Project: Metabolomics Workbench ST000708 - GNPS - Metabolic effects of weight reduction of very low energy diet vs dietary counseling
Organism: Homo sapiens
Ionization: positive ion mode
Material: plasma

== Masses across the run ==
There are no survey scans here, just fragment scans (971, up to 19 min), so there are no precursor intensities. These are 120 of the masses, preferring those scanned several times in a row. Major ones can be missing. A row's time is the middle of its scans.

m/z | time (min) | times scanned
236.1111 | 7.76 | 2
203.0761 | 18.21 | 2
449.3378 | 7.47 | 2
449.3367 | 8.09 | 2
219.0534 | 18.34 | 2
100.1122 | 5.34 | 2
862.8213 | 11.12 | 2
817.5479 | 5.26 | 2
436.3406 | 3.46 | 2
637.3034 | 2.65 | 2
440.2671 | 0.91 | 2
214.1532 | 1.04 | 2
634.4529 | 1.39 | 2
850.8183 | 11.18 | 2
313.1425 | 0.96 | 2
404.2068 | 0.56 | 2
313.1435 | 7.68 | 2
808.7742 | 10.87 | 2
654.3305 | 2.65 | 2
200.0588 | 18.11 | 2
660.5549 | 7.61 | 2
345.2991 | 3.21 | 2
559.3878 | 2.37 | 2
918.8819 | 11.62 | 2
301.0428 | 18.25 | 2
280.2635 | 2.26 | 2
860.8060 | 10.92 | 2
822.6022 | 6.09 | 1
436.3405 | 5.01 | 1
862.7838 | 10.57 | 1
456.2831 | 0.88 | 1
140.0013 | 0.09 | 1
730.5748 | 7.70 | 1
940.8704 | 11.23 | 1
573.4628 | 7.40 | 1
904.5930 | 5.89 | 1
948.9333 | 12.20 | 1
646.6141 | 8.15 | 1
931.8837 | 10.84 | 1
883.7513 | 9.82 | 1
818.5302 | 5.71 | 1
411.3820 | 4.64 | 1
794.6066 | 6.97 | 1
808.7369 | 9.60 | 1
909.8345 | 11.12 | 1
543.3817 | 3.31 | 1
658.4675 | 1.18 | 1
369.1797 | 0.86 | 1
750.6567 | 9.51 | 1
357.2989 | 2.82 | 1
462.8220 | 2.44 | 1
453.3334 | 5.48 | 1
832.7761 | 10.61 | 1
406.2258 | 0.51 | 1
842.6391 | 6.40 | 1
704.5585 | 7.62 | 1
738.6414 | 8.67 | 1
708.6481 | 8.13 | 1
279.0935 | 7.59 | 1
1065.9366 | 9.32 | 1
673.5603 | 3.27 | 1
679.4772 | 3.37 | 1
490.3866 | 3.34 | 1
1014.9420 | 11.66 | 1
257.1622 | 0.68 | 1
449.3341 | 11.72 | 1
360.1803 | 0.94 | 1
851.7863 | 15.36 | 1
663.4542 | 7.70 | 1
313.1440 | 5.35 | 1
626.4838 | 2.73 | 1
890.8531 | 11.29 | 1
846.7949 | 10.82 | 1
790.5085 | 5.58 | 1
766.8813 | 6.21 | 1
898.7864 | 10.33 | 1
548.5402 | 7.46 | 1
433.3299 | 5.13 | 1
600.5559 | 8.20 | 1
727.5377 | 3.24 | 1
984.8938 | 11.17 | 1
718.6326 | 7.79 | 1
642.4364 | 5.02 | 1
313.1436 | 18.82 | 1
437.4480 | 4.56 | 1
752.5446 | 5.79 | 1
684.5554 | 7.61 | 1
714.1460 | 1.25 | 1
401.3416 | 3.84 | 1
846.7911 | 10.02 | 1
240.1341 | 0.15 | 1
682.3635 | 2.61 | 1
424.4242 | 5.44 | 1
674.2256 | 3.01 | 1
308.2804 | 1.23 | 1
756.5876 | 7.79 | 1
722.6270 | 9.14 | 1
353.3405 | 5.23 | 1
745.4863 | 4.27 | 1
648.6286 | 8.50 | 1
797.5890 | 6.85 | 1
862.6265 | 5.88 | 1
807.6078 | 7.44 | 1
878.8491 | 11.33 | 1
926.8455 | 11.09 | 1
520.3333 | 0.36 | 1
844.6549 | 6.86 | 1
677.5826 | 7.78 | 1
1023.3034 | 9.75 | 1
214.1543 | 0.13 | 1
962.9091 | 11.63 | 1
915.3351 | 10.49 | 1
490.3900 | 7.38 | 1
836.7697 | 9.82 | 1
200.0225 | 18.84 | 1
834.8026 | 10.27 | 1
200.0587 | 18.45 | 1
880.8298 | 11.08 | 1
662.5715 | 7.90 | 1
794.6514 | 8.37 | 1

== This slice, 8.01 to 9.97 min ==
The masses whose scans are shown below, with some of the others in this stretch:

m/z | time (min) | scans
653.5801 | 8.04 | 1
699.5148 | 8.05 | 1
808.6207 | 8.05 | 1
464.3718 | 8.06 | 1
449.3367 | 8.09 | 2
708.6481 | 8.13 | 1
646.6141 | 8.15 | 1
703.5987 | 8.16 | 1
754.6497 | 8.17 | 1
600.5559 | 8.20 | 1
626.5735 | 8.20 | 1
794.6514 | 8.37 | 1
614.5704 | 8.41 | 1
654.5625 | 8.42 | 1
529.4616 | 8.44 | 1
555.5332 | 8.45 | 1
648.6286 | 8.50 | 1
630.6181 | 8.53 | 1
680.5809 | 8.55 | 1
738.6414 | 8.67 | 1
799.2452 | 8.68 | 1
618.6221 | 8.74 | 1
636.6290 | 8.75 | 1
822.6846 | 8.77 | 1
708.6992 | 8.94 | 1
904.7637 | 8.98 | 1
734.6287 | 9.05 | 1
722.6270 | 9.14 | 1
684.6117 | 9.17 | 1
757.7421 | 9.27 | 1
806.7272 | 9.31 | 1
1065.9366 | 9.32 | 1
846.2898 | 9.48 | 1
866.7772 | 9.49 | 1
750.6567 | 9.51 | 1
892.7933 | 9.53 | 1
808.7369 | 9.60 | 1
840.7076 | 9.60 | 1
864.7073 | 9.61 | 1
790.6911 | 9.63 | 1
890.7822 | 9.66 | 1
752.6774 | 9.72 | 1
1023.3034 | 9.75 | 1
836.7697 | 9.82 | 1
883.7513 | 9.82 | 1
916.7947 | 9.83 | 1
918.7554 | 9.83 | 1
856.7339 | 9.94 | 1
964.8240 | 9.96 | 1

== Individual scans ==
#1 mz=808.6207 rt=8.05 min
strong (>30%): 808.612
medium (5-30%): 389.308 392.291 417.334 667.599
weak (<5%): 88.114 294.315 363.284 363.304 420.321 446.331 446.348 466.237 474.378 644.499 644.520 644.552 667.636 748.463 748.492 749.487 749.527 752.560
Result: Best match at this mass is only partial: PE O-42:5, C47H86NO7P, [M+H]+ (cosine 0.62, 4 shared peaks). Neutral losses: C4H8 to 752.560, C2H8NO4P to 667.599.

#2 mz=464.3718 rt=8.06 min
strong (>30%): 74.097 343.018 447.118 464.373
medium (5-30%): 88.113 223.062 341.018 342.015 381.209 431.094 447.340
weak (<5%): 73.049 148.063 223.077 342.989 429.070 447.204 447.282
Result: Ion formula probably C28H50NO4+. A better scan would help confirm this.

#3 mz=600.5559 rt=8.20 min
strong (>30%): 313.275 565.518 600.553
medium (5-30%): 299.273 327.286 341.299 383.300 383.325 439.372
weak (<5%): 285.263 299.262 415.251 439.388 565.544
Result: Candidate ion formulas, none certain: C36H74NO5+, score 0.56. Assuming C36H74NO5+: fragments: 565.518 C36H69O4+, 299.273 C22H35+. Neutral losses: H2O + NH3 to 565.518.

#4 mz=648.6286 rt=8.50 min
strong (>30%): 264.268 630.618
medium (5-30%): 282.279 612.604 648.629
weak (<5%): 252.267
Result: The fragments point to ceramide: Cer 18:1;O2/24:1, C42H81NO3, [M+H]+. Double-bond positions are not determined.
Annotated peaks: 648.629: C42H82NO3+ (precursor); 630.618: C42H80NO2+ loss of H2O; 612.604: C42H78NO+ loss of 2 H2O; 282.279: C18H36NO+; 264.268: C18H34N+

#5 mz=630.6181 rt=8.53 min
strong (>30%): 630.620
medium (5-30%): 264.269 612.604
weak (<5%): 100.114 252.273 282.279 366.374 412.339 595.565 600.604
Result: Appears at about the same time as scan 4, and together they fit one molecule, C42H81NO3, as [M+H]+ there and [M+H-H2O]+ here. That would make the ion C42H80NO2+.
Annotated peaks: 630.620: C42H80NO2+ (precursor); 612.604: C42H78NO+ loss of H2O; 600.604: C41H78NO+ loss of CH2O; 366.374: C24H48NO+; 282.279: C18H36NO+; 264.269: C18H34N+

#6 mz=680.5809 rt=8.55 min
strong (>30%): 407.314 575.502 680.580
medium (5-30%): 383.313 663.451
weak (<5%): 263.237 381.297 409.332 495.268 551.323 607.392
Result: C41H78NO6+; most likely C41H74O6 as [M+NH4]+. No structure assigned. Confidence 1.00. Class: Glycerolipids.
Annotated peaks: 680.580: C41H78NO6+ (precursor); 575.502: C37H67O4+; 409.332: C25H45O4+; 407.314: C25H43O4+; 383.313: C23H43O4+; 263.237: C18H31O+

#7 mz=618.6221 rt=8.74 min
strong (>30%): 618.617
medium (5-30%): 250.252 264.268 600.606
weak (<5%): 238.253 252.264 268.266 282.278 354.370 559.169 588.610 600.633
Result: C41H80NO2+; most likely C41H81NO3 as [M+H-H2O]+. No structure assigned. Confidence 0.99. Class: Sphingolipids.
Annotated peaks: 618.617: C41H80NO2+ (precursor); 600.606: C41H78NO+ loss of H2O; 588.610: C40H78NO+ loss of CH2O; 282.278: C18H36NO+; 264.268: C18H34N+; 250.252: C17H32N+

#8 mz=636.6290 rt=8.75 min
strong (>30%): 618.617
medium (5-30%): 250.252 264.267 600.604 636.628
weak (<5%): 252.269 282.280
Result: Elutes with scan 7, and together they fit one molecule, C41H81NO3, as [M+H-H2O]+ there and [M+H]+ here. A weak lead: Cer 41:1;O2, C41H81NO3, [M+H]+. Confidence 0.55.
Annotated peaks: 636.628: C41H82NO3+ (precursor); 618.617: C41H80NO2+ loss of H2O; 600.604: C41H78NO+ loss of 2 H2O; 282.280: C18H36NO+; 250.252: C17H32N+

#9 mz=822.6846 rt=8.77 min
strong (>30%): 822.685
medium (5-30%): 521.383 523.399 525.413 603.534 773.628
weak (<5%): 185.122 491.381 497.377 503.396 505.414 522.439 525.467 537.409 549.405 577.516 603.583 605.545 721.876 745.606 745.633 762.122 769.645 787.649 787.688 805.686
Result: C49H92NO8+; most likely C49H88O8 as [M+NH4]+. No structure assigned. Confidence 0.90. Class: Glycerolipids.
Annotated peaks: 822.685: C49H92NO8+ (precursor); 773.628: C48H85O7+; 603.534: C39H71O4+; 525.413: C31H57O6+; 523.399: C31H55O6+; 522.439: C28H60NO7+; 521.383: C31H53O6+

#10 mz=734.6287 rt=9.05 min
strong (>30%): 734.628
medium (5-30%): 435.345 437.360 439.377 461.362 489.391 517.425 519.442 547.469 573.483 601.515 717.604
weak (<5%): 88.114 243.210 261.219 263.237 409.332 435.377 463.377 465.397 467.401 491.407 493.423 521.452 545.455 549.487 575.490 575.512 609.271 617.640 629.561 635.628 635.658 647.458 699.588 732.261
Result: Level 3: TG 42:3 | C45H80O6 | [M+NH4]+.
Annotated peaks: 734.628: C45H84NO6+ (precursor); 717.604: C45H81O6+ loss of NH3; 699.588: C45H79O5+ loss of H2O + NH3; 549.487: C35H65O4+; 547.469: C35H63O4+; 545.455: C35H61O4+; 519.442: C33H59O4+; 517.425: C33H57O4+; 493.423: C31H57O4+; 491.407: C31H55O4+; 489.391: C31H53O4+; 463.377: C29H51O4+; 461.362: C29H49O4+; 439.377: C27H51O4+; 437.360: C27H49O4+; 435.345: C27H47O4+; 409.332: C25H45O4+; 263.237: C18H31O+; 243.210: C18H27+

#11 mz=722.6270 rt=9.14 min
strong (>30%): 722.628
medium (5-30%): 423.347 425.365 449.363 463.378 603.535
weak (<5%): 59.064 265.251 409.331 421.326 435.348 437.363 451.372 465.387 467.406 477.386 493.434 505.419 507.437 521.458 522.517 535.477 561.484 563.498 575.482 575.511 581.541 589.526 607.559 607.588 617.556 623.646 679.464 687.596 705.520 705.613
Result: [M+NH4]+ of TG 41:2, C44H80O6 (rule-based lipid annotation).
Annotated peaks: 722.628: C44H84NO6+ (precursor); 687.596: C44H79O5+ loss of H2O + NH3; 603.535: C39H71O4+; 561.484: C36H65O4+; 521.458: C33H61O4+; 507.437: C32H59O4+; 463.378: C29H51O4+; 449.363: C28H49O4+; 437.363: C27H49O4+; 435.348: C27H47O4+; 425.365: C26H49O4+; 423.347: C26H47O4+; 409.331: C25H45O4+; 265.251: C18H33O+

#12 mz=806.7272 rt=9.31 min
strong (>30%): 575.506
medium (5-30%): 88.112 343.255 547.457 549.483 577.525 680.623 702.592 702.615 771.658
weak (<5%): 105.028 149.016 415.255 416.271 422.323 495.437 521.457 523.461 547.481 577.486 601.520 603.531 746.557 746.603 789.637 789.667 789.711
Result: Ion formula C50H96NO6+; adduct and structure open. Confidence 0.98. Class: Glycerolipids.
Annotated peaks: 702.615: C45H82O5+•; 575.506: C37H67O4+; 495.437: C31H59O4+; 422.323: C25H44NO4+

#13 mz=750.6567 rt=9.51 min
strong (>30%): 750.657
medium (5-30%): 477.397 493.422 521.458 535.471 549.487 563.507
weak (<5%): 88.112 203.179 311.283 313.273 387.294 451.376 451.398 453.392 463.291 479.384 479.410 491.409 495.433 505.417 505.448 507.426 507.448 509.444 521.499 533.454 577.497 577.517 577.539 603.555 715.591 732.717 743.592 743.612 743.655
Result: Ion formula C46H88NO6+; adduct and structure open. Confidence 0.97.
Annotated peaks: 750.657: C46H88NO6+ (precursor); 603.555: C36H75O6+; 577.517: C37H69O4+; 549.487: C35H65O4+; 535.471: C34H63O4+; 533.454: C34H61O4+; 521.458: C33H61O4+; 505.448: C29H61O6+; 493.422: C31H57O4+; 491.409: C31H55O4+; 479.410: C30H55O4+; 453.392: C28H53O4+; 451.376: C28H51O4+; 313.273: C19H37O3+; 203.179: C15H23+

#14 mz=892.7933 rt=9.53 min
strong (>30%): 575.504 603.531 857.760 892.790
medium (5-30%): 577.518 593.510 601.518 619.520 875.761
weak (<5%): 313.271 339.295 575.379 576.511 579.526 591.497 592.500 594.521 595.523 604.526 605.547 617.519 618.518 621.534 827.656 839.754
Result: Ion formula C55H106NO7+; adduct and structure open. Confidence 0.99. Class: Glycerolipids.
Annotated peaks: 892.790: C55H106NO7+ (precursor); 857.760: C55H101O6+ loss of H2O + NH3; 619.520: C38H69NO5+•; 603.531: C39H71O4+; 593.510: C37H69O5+; 577.518: C37H69O4+; 575.504: C37H67O4+

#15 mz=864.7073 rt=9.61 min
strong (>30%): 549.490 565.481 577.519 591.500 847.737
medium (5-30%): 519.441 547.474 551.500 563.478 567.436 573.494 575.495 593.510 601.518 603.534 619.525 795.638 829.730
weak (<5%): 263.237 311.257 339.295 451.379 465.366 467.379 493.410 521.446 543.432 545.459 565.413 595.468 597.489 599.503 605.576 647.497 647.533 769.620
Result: Ion formula C55H94NO6+; adduct and structure open. Confidence 0.98. Class: Glycerolipids.
Annotated peaks: 603.534: C39H71O4+; 601.518: C39H69O4+; 593.510: C37H69O5+; 577.519: C37H69O4+; 565.481: C35H65O5+; 563.478: C39H63O2+; 551.500: C35H67O4+; 519.441: C33H59O4+

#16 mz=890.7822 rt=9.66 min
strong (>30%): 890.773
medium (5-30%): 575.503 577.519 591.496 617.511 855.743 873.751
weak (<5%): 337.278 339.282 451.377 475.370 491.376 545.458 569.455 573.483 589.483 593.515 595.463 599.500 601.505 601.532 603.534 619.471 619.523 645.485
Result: [M+NH4]+ of C55H100O7. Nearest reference: TG 52:3;O; the fit is partial.
Annotated peaks: 890.773: C55H104NO7+ (precursor); 873.751: C55H101O7+ loss of NH3; 855.743: C55H99O6+ loss of H2O + NH3; 617.511: C39H69O5+; 603.534: C39H71O4+; 591.496: C37H67O5+; 575.503: C37H67O4+

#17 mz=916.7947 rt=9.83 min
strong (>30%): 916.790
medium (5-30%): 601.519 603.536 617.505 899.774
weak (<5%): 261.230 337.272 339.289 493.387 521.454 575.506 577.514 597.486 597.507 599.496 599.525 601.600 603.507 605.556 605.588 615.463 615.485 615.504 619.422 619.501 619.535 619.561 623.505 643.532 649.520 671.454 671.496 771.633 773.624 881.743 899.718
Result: Ion formula C57H106NO7+; adduct and structure open. Confidence 0.99. Class: Glycerolipids.
Annotated peaks: 916.790: C57H106NO7+ (precursor); 899.774: C57H103O7+ loss of NH3; 643.532: C41H71O5+; 617.505: C38H67NO5+•; 603.536: C39H71O4+; 601.519: C39H69O4+; 597.507: C36H69O6+; 575.506: C37H67O4+; 493.387: C30H53O5+

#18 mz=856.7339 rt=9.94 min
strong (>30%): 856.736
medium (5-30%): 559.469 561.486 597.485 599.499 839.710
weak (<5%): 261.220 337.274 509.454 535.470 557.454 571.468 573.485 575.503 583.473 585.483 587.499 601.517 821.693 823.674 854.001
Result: Level 3: TG 51:5 | C54H94O6 | [M+NH4]+. Sum composition; the individual chains are not resolved.
Annotated peaks: 856.736: C54H98NO6+ (precursor); 839.710: C54H95O6+ loss of NH3; 601.517: C39H69O4+; 597.485: C39H65O4+; 583.473: C38H63O4+; 575.503: C37H67O4+; 573.485: C37H65O4+; 571.468: C37H63O4+; 561.486: C36H65O4+; 559.469: C36H63O4+; 557.454: C36H61O4+; 535.470: C34H63O4+; 337.274: C21H37O3+; 261.220: C18H29O+

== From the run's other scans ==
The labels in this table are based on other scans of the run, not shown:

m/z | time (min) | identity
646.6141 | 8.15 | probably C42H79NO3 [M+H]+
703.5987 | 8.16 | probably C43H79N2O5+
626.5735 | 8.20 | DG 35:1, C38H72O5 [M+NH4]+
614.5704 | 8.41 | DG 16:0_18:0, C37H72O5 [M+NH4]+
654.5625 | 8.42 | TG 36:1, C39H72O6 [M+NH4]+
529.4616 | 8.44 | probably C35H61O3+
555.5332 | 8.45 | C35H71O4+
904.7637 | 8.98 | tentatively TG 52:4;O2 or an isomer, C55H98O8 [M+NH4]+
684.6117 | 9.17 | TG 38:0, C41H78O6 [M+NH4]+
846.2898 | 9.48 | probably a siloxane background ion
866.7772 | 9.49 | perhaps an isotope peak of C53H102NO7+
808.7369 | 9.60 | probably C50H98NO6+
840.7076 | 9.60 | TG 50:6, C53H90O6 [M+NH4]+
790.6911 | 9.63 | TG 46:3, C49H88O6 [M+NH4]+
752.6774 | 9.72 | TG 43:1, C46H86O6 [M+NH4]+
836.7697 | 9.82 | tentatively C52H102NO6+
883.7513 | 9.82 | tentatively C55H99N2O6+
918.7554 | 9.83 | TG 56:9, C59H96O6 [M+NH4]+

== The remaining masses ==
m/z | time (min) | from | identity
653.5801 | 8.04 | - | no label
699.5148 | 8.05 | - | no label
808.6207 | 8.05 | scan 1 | no label
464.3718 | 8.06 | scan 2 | tentatively C28H50NO4+
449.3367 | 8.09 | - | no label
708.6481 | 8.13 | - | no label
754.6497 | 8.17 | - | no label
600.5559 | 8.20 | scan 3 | no label
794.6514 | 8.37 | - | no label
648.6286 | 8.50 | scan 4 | Cer 18:1;O2/24:1, C42H81NO3 [M+H]+
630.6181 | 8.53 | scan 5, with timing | probably [M+H-H2O]+ of the molecule that gives 648.6286 (Cer 18:1;O2/24:1)
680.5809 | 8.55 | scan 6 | probably C41H74O6 [M+NH4]+
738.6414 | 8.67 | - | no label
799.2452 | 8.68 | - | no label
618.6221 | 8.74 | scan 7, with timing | probably [M+H-H2O]+ of the molecule that gives 636.6290 (tentatively Cer 41:1;O2)
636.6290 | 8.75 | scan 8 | tentatively Cer 41:1;O2, C41H81NO3 [M+H]+
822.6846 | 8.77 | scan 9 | probably C49H88O8 [M+NH4]+
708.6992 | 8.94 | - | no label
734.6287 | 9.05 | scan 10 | TG 42:3, C45H80O6 [M+NH4]+
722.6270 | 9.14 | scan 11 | TG 41:2, C44H80O6 [M+NH4]+
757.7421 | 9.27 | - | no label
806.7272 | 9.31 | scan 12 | C50H96NO6+
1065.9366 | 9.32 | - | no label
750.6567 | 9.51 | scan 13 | C46H88NO6+
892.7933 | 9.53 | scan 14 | C55H106NO7+
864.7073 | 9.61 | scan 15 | C55H94NO6+
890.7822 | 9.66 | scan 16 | tentatively TG 52:3;O or an isomer, C55H100O7 [M+NH4]+
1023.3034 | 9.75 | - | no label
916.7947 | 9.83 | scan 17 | C57H106NO7+
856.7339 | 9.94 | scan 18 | TG 51:5, C54H94O6 [M+NH4]+
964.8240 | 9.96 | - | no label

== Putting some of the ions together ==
- At 8.50 min, 2 masses probably come from one molecule, Cer 18:1;O2/24:1 (C42H81NO3): 648.6286 [M+H]+ and 630.6181 [M+H-H2O]+.
- At 8.75 min, 2 masses probably come from one molecule, tentatively Cer 41:1;O2 (C41H81NO3): 636.6290 [M+H]+ and 618.6221 [M+H-H2O]+.